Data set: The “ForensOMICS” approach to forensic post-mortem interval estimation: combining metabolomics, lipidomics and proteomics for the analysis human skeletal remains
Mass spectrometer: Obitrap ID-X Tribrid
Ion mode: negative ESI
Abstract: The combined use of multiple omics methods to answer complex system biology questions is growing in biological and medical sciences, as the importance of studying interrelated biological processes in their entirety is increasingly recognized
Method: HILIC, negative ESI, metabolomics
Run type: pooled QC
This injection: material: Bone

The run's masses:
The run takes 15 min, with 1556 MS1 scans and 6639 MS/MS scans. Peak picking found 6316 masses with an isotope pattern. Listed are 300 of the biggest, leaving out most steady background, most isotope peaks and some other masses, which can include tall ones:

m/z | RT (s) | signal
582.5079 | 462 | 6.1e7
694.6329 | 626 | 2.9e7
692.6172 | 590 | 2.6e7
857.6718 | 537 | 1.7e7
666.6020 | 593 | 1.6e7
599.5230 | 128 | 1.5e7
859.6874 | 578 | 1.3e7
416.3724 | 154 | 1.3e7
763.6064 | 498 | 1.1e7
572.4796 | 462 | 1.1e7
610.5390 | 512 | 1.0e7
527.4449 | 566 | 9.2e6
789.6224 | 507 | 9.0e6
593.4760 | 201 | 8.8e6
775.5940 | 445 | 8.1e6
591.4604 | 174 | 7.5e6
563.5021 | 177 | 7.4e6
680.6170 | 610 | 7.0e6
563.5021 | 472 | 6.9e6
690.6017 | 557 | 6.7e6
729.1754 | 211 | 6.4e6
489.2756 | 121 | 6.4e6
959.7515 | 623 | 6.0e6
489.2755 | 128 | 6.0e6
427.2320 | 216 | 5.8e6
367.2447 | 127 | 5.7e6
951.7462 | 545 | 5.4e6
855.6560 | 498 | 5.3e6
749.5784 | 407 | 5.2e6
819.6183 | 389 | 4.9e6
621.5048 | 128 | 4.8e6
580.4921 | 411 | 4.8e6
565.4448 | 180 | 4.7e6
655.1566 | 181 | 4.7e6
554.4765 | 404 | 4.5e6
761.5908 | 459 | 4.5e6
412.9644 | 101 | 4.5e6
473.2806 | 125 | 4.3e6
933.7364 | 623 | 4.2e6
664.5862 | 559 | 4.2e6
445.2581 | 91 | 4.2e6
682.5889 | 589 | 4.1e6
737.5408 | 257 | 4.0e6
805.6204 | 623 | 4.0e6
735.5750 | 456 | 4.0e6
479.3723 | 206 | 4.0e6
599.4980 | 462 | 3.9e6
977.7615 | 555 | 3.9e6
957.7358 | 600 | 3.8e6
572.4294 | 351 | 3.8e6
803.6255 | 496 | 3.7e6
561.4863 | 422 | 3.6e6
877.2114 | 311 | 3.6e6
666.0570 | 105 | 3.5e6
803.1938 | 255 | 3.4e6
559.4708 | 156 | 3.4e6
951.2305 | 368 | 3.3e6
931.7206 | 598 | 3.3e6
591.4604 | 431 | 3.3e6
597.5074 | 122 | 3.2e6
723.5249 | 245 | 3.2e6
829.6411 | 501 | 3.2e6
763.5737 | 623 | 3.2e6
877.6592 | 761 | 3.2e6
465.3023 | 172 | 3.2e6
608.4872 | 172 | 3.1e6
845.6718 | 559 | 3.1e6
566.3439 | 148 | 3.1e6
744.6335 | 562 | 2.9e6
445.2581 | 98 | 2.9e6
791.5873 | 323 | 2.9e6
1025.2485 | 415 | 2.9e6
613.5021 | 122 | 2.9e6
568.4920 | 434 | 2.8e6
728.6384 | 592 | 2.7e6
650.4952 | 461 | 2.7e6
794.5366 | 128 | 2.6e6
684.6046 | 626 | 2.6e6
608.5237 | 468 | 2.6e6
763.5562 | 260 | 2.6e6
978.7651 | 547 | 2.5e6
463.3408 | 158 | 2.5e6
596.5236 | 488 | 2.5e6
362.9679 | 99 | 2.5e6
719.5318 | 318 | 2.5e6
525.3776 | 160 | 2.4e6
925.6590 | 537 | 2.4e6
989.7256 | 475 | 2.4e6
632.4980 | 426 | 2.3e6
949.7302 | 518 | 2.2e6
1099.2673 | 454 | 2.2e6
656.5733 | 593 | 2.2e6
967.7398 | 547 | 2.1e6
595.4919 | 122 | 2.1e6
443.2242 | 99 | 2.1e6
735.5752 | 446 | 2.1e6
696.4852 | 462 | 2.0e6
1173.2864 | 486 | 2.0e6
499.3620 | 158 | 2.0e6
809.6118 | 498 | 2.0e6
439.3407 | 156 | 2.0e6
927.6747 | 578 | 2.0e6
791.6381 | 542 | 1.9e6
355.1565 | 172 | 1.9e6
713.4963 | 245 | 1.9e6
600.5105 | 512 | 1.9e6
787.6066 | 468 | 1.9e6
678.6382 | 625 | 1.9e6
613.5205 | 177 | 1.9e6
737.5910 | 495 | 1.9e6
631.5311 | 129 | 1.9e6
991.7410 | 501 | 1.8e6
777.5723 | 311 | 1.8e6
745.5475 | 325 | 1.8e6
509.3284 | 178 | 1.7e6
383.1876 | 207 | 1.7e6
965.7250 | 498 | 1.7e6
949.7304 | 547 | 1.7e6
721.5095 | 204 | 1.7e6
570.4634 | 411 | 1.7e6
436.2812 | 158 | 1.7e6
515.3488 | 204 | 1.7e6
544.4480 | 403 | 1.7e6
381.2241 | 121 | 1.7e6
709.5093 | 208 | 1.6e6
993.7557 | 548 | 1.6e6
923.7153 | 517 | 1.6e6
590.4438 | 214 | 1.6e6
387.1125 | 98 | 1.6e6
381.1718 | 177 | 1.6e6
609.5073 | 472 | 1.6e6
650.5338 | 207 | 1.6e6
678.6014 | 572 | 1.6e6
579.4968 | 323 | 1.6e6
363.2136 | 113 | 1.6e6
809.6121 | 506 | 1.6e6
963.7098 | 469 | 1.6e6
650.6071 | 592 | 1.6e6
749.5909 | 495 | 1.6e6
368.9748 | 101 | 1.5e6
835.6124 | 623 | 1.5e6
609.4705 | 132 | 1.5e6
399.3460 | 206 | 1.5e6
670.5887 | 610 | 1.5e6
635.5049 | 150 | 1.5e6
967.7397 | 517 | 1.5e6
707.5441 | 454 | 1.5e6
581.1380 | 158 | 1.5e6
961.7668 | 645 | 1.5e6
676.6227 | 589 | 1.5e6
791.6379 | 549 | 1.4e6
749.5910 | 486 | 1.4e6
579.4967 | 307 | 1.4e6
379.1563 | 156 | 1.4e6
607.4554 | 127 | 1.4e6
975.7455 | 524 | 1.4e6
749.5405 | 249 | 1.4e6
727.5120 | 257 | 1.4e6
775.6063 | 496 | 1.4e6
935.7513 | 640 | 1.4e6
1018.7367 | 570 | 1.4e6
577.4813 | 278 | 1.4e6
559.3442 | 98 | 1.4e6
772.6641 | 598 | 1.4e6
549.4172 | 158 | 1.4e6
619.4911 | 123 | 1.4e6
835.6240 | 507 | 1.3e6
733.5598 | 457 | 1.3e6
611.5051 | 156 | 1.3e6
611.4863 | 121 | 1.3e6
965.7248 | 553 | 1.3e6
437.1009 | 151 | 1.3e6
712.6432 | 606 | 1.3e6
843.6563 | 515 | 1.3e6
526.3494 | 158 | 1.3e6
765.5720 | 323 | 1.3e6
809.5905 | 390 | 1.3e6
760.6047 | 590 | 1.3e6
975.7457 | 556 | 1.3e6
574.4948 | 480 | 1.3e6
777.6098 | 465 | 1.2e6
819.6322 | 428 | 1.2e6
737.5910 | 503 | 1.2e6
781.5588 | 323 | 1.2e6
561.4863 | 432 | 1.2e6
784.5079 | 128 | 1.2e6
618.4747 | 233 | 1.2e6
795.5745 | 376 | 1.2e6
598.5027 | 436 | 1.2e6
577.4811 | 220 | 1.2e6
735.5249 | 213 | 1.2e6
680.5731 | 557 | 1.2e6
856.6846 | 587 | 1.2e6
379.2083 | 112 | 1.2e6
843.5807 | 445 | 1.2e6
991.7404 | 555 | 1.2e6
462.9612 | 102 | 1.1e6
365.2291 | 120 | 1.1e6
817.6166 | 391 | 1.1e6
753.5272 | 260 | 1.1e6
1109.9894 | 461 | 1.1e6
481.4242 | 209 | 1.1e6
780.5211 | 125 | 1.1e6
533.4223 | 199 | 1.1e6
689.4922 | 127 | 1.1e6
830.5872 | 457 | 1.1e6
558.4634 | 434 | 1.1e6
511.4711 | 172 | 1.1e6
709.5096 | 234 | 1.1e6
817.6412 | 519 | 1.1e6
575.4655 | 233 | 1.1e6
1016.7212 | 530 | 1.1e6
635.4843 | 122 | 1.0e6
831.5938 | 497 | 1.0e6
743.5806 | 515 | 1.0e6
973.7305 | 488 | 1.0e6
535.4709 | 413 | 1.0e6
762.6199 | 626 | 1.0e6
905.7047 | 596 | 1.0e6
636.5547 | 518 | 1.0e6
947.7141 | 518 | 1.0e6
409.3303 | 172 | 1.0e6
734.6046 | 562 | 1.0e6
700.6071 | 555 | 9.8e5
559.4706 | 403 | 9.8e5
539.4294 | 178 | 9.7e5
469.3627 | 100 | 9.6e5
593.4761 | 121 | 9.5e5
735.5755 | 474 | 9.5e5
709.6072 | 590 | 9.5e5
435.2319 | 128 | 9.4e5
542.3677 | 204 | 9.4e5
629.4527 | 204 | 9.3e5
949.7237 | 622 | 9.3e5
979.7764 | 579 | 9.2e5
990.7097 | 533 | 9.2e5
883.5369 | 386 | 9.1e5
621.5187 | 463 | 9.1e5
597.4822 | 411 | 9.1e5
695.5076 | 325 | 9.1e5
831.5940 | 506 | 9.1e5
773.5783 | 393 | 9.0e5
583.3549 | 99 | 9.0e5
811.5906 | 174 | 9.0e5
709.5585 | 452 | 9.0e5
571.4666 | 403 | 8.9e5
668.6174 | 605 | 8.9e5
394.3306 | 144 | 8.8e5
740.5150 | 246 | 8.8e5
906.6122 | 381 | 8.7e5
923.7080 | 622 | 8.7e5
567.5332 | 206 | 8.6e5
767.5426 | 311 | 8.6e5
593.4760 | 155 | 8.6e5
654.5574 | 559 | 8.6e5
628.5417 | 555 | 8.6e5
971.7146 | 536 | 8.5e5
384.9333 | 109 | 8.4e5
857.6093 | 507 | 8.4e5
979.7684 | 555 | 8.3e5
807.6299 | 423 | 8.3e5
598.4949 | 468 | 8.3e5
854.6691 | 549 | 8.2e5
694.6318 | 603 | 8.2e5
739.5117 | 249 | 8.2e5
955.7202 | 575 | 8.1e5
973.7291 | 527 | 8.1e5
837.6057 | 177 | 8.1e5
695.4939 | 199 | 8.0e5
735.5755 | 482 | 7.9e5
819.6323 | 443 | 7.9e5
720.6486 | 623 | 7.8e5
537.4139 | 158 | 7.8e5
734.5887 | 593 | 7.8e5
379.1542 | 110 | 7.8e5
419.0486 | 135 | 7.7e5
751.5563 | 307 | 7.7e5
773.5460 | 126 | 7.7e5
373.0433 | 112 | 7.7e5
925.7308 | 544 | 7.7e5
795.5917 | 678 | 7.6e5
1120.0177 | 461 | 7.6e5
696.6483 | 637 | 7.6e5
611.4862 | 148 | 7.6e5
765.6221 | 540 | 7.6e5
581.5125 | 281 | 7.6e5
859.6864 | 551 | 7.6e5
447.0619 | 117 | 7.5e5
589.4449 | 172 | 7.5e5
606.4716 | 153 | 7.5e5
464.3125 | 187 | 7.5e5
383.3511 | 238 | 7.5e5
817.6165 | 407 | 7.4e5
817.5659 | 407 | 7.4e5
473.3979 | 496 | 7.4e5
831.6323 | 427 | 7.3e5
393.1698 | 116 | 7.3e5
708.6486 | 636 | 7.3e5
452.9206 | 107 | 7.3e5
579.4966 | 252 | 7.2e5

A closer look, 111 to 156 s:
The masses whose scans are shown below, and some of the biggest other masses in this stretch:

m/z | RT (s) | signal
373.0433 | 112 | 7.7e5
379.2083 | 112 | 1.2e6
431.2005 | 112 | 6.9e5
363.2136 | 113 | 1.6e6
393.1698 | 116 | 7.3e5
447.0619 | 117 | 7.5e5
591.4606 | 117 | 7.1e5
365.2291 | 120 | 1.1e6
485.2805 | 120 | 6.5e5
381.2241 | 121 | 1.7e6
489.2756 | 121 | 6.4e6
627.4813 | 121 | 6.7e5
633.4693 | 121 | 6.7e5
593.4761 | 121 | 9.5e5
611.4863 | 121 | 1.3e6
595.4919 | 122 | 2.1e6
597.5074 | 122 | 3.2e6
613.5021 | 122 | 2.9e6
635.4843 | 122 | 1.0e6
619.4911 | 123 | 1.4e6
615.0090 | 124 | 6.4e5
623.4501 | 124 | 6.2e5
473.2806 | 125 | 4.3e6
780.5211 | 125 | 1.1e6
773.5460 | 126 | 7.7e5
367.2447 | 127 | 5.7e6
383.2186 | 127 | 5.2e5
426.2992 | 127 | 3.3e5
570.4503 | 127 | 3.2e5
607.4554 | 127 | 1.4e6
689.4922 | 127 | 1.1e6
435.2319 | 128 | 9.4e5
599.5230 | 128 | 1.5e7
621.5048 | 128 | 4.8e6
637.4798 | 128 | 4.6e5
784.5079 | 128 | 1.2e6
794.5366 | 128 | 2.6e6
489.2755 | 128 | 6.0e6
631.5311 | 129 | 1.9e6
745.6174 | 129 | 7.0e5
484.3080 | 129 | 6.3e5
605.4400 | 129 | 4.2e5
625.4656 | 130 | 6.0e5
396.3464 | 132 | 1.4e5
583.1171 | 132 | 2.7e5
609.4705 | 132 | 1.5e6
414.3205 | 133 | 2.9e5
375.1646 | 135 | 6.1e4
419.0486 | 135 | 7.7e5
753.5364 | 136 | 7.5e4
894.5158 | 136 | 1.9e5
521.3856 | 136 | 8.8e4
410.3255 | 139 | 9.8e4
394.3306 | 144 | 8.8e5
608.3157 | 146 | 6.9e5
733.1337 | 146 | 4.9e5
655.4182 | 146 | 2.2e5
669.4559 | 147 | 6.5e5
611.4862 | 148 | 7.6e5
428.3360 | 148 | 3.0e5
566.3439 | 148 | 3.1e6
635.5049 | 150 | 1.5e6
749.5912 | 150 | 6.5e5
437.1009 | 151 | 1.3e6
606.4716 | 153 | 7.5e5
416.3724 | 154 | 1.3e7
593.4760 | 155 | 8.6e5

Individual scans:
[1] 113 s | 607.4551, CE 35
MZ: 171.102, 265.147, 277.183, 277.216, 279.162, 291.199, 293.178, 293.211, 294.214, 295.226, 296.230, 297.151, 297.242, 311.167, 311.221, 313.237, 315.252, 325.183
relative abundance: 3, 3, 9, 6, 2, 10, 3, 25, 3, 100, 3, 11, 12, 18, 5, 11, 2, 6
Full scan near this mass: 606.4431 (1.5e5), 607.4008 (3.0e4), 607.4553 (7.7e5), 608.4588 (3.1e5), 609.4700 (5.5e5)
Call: Likely formula C36H64O7 ([M-H]-, ion C36H63O7-).
Annotated peaks: 277.216: C18H29O2- | 293.211: C18H29O3- | 295.226: C18H31O3- | 297.151: C19H21O3- | 297.242: C18H33O3- | 311.221: C18H31O4- | 313.237: C18H33O4- | 325.183: C21H25O3-

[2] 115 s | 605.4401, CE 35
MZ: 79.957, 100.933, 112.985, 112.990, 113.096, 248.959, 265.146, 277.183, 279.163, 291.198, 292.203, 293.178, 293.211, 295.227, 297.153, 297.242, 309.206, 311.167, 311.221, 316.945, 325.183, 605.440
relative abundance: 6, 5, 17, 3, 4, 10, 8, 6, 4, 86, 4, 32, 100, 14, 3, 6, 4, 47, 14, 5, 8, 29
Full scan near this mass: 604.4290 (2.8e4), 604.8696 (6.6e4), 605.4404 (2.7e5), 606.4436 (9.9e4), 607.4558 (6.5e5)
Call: Best ion formula, uncertain: C36H61O7-. This ion alone may not settle the call.
Annotated peaks: 265.146: C15H21O4- | 277.183: C17H25O3- | 291.198: C18H27O3- | 293.211: C18H29O3- | 295.227: C18H31O3- | 297.242: C18H33O3- | 311.221: C18H31O4- | 605.440: C36H61O7- (precursor)

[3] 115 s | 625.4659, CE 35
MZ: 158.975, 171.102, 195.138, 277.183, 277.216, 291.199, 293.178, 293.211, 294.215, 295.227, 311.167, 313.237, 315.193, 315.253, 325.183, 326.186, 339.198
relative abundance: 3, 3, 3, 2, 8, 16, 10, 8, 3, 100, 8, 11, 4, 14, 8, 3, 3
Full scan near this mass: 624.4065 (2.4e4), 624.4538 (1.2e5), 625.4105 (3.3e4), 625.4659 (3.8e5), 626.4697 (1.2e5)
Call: Best ion formula, uncertain: C36H65O8-. This ion alone may not settle the call.
Annotated peaks: 277.216: C18H29O2- | 293.211: C18H29O3- | 295.227: C18H31O3- | 311.167: C13H27O8- | 313.237: C18H33O4- | 315.253: C18H35O4-

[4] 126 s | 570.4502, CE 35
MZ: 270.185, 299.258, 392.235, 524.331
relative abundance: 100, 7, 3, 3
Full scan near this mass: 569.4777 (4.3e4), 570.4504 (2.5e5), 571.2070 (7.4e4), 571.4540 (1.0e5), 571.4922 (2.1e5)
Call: Formula candidates: C36H60NO4- 0.72. The first would be C36H61NO4 as [M-H]-. Under C36H60NO4-: fragment formulas: 299.258 C18H35O3-, 270.185 C18H24NO-.

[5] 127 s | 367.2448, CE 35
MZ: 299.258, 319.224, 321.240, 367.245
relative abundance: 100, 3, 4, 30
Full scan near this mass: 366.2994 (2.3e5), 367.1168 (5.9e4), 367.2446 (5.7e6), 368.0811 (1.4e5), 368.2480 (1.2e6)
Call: Formula candidates: C21H35O5- 0.74.

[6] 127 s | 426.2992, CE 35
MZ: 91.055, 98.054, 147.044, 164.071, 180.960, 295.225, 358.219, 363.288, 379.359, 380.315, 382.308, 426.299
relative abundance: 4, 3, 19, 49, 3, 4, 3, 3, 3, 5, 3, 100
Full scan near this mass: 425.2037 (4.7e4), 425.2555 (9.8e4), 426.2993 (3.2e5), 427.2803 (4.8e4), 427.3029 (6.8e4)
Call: Tentatively the lipid FA 18:2 amide of phenylalanine (C27H41NO3, [M-H]-).
Annotated peaks: 91.055: C7H7- | 147.044: C9H7O2- | 164.071: C9H10NO2- | 295.225: C18H31O3- | 382.308: C26H40NO- | 426.299: C27H40NO3- (precursor)

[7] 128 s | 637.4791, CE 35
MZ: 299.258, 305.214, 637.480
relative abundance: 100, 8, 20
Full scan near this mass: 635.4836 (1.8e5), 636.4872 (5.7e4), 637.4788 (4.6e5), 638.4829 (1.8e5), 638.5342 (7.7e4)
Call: Formula candidates: C34H70O8P- 0.73; C41H65O5- 0.11; C36H65N2O7- 0.10. The first would be C34H71O8P as [M-H]-. Under C34H70O8P-: assigned product ions: 305.214 C19H29O3-, 299.258 C18H35O3-.

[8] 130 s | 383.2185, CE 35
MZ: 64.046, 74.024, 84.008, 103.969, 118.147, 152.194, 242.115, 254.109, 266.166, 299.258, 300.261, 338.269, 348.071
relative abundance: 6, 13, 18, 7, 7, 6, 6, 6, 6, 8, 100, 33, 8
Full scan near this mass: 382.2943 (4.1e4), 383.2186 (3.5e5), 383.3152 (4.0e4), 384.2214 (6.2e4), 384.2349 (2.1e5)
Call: Not annotated.

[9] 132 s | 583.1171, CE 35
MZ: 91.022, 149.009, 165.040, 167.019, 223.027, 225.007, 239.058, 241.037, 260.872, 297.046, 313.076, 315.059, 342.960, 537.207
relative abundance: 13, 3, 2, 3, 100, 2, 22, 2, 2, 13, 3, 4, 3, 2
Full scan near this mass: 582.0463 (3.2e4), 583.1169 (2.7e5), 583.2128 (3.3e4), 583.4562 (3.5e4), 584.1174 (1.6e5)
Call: Formula candidates: C25H27O14S- 0.21.

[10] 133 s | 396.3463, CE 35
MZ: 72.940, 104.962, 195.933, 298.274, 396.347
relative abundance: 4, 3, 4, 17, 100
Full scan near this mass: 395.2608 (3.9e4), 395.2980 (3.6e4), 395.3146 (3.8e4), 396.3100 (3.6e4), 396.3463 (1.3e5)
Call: [M-H]- of C24H47NO3; a weak lead is 20-(butanoylamino)icosanoic acid, CCCC(=O)NCCCCCCCCCCCCCCCCCCCC(=O)O or something close to it. Likely class: Fatty Acyls. This scan alone may not settle the call.
Annotated peaks: 298.274: C18H36NO2- | 396.347: C24H46NO3- (precursor)

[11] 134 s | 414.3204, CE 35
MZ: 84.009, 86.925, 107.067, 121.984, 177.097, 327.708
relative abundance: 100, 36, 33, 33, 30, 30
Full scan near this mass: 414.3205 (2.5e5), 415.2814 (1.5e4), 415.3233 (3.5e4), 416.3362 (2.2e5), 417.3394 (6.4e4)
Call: Best ion formula, uncertain: C23H44NO5-. This ion alone may not settle the call. Much of the strong signal is not assigned to this ion.

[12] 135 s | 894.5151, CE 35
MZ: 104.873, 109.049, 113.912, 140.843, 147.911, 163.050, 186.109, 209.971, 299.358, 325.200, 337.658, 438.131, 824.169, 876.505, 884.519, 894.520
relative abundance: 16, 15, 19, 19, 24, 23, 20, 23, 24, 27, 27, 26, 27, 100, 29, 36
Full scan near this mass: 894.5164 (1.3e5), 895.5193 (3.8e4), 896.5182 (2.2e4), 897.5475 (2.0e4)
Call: Best ion formula, uncertain: C41H71F3N7O11-. This ion alone may not settle the call.
Annotated peaks: 109.049: C3H9O4- | 876.505: C41H69F3N7O10- | 894.520: C41H71F3N7O11- (precursor)

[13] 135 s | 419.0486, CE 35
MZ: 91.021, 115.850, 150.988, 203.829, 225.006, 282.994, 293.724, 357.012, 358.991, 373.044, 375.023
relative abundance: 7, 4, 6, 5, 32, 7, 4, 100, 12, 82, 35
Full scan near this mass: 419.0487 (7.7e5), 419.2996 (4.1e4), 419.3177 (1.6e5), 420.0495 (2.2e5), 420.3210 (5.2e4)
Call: Neutral losses: CH2O2 to 373.044. Formula candidates: C12H19O14S- 0.11; C16H19O9S2- 0.09.

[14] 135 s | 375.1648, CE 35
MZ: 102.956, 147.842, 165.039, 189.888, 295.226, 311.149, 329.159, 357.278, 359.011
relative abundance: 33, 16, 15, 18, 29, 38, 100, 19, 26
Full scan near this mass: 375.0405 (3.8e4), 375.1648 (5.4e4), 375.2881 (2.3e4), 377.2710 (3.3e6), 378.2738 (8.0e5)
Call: Best ion formula, uncertain: C17H27O9-. This scan alone may not settle the call. The spectrum may be mixed.
Annotated peaks: 165.039: C5H9O6- | 311.149: C16H23O6- | 329.159: C16H25O7-

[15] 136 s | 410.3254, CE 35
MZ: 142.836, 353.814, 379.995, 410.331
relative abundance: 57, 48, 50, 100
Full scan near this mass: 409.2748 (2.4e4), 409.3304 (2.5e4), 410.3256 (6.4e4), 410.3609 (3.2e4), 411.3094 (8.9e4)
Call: Best ion formula, uncertain: C24H44NO4-. This ion alone may not settle the call.

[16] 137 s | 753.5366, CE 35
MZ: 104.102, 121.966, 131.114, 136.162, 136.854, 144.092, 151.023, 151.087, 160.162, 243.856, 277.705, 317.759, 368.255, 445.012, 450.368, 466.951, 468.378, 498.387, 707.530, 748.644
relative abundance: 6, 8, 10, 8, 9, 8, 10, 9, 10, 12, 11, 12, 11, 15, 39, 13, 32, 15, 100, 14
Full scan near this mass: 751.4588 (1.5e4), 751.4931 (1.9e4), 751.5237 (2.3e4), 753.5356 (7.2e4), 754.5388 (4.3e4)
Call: Best ion formula, uncertain: C40H73N4O9-. This scan alone may not settle the call.
Annotated peaks: 151.087: C8H11N2O- | 450.368: C26H48N3O3- | 498.387: C27H52N3O5- | 707.530: C39H71N4O7-

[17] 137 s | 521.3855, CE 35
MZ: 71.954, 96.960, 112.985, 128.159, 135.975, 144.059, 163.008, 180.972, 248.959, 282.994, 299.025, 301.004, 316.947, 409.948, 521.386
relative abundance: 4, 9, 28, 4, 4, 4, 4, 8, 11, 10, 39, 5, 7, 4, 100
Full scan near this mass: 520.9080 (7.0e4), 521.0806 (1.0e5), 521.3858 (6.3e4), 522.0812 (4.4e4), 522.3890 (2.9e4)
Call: Best ion formula, uncertain: C31H53O6-. This ion alone may not settle the call. The spectrum may be mixed.

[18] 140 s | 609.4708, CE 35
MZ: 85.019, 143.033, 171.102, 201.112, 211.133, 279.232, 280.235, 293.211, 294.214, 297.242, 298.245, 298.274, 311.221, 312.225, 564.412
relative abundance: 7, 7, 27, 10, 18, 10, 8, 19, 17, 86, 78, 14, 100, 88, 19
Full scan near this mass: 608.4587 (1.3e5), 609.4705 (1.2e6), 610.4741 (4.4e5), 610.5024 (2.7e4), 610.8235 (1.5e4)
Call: Best ion formula, uncertain: C36H65O7-.
Annotated peaks: 171.102: C9H15O3- | 201.112: C10H17O4- | 211.133: C12H19O3- | 279.232: C18H31O2- | 293.211: C18H29O3- | 297.242: C18H33O3- | 311.221: C18H31O4-

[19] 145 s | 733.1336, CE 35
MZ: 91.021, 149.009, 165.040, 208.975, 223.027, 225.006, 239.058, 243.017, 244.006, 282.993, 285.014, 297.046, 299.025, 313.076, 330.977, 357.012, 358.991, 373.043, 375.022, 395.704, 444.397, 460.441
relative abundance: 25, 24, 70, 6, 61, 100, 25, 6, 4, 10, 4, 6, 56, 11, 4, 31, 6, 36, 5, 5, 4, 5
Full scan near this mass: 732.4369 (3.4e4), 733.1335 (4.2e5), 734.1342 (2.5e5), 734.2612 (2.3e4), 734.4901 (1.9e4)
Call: Formula candidates: C29H33O20S- 0.14.

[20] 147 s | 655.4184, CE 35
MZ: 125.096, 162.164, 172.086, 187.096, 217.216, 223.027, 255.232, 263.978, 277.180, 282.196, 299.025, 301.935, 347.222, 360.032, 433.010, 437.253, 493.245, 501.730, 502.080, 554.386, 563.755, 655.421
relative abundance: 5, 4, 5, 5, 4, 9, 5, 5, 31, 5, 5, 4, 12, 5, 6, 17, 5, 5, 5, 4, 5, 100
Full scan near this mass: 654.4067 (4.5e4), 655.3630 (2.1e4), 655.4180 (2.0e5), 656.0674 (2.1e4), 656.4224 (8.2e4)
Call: Likely CC(C)(C)c1cc(CCC(=O)OCC(CO)(CO)COC(=O)CCc2cc(C(C)(C)C)c(O)c(C(C)(C)C)c2)cc(C(C)(C)C)c1O (C39H60O8, [M-H]-).
Annotated peaks: 125.096: C8H13O- | 187.096: C9H15O4- | 217.216: C13H29O2- | 255.232: C16H31O2- | 277.180: C17H25O3- (piece *OC(=O)CCc1cc(C(C)(C)C)c(O)c(C(C)(C)C)c1) | 347.222: C21H31O4- | 437.253: C24H37O7- | 655.421: C39H59O8- (precursor)
Ranked candidates for C39H60O8 [M-H]-: CC(C)(C)c1cc(CCC(=O)OCC(CO)(CO)COC(=O)CCc2cc(C(C)(C)C)c(O)c(C(C)(C)C)c2)cc(C(C)(C)C)c1O, p=0.72 | something else, p=0.28

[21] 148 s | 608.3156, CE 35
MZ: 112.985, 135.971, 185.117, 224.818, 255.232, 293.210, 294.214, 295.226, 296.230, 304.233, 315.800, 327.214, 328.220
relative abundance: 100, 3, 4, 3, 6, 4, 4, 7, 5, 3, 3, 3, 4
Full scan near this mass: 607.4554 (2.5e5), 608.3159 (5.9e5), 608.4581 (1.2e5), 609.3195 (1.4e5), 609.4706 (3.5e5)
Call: The ion is C26H52NNaO11P-. This ion alone may not settle the call.
Annotated peaks: 112.985: C2H2NaO4- | 255.232: C16H31O2-

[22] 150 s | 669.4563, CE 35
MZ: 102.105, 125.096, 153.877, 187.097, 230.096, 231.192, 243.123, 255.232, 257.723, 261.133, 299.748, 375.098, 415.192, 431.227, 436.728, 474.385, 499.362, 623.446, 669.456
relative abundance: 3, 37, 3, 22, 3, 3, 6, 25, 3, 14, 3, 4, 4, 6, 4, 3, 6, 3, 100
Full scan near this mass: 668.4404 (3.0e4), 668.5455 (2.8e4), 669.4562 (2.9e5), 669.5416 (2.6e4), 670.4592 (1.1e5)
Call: The ion is C37H65O10-. Likely class: Glycerolipids.
Annotated peaks: 125.096: C8H13O- | 187.097: C9H15O4- | 243.123: C12H19O5- | 255.232: C16H31O2- | 261.133: C12H21O6- | 431.227: C21H35O9- | 499.362: C28H51O7- | 623.446: C36H63O8- | 669.456: C37H65O10- (precursor)

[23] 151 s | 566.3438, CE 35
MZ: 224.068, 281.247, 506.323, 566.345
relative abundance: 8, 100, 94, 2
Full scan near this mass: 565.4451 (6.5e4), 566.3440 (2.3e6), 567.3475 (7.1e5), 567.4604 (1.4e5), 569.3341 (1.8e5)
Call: lysophosphatidylcholine; LPC 18:1; C26H52NO7P; [M+HCOO]-.
Annotated peaks: 224.068: C7H15NO5P- | 281.247: C18H33O2- | 506.323: C25H49NO7P- | 566.345: C27H53NO9P- (precursor)

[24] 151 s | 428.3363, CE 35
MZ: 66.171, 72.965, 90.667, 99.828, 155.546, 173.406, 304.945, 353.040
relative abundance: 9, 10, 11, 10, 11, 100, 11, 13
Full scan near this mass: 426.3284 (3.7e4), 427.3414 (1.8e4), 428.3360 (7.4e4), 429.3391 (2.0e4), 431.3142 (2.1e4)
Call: Best ion formula, uncertain: C24H46NO5-. This ion alone may not settle the call. Much of the strong signal is not assigned to this ion.

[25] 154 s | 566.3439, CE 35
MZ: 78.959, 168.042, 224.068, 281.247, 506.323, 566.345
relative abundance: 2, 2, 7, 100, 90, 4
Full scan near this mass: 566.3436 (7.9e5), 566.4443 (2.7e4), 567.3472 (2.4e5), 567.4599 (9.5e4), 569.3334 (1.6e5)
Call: Level 3: LPC 18:1 | C26H52NO7P | [M+HCOO]-. The chain is known only by its carbons and double bonds.
Annotated peaks: 224.068: C7H15NO5P- | 281.247: C18H33O2- | 506.323: C25H49NO7P- | 566.345: C27H53NO9P- (precursor)

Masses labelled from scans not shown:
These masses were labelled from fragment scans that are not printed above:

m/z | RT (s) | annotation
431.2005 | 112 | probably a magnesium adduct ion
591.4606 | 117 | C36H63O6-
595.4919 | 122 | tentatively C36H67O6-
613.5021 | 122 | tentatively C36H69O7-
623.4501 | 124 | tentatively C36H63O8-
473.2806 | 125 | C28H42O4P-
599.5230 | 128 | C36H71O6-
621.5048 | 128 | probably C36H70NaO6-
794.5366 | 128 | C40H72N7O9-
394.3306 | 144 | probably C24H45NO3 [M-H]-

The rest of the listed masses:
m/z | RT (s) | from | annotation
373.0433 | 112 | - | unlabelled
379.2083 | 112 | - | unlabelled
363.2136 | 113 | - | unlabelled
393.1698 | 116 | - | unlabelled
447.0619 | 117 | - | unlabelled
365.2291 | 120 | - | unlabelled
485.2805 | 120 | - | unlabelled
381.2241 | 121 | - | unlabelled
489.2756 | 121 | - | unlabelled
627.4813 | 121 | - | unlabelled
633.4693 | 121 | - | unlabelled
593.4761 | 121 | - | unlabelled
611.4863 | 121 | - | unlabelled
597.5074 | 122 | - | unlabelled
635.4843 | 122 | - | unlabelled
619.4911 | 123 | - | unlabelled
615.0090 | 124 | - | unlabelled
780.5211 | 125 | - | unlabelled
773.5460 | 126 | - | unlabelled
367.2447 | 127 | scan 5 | unlabelled
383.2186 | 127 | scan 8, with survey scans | probably an isotope peak of 381.2241
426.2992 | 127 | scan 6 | tentatively FA 18:2 amide of phenylalanine, C27H41NO3 [M-H]-
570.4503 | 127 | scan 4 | unlabelled
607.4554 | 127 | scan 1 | probably C36H64O7 [M-H]-
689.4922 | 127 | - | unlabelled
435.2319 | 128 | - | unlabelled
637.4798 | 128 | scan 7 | unlabelled
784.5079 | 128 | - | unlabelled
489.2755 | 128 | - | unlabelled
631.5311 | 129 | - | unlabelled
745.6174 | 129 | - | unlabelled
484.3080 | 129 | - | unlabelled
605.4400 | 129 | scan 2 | tentatively C36H61O7-
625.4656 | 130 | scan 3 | tentatively C36H65O8-
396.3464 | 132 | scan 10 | tentatively 20-(butanoylamino)icosanoic acid or an isomer, C24H47NO3 [M-H]-
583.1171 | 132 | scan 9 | unlabelled
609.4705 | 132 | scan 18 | tentatively C36H65O7-
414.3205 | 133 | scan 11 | tentatively C23H44NO5- (the spectrum may be mixed)
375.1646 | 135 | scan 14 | tentatively C17H27O9- (the spectrum may be mixed)
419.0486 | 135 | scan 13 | unlabelled
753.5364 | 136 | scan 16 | tentatively C40H73N4O9-
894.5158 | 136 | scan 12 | tentatively C41H71F3N7O11-
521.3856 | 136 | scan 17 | tentatively C31H53O6- (the spectrum may be mixed)
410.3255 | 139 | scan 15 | tentatively C24H44NO4-
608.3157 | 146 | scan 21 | probably C26H52NNaO11P-
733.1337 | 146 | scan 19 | unlabelled
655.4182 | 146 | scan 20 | likely CC(C)(C)c1cc(CCC(=O)OCC(CO)(CO)COC(=O)CCc2cc(C(C)(C)C)c(O)c(C(C)(C)C)c2)cc(C(C)(C)C)c1O, C39H60O8 [M-H]-, usually a lab contaminant
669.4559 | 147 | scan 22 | C37H65O10-
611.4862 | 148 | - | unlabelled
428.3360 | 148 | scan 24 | tentatively C24H46NO5- (the spectrum may be mixed)
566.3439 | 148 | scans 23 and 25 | LPC 18:1, C26H52NO7P [M+HCOO]-
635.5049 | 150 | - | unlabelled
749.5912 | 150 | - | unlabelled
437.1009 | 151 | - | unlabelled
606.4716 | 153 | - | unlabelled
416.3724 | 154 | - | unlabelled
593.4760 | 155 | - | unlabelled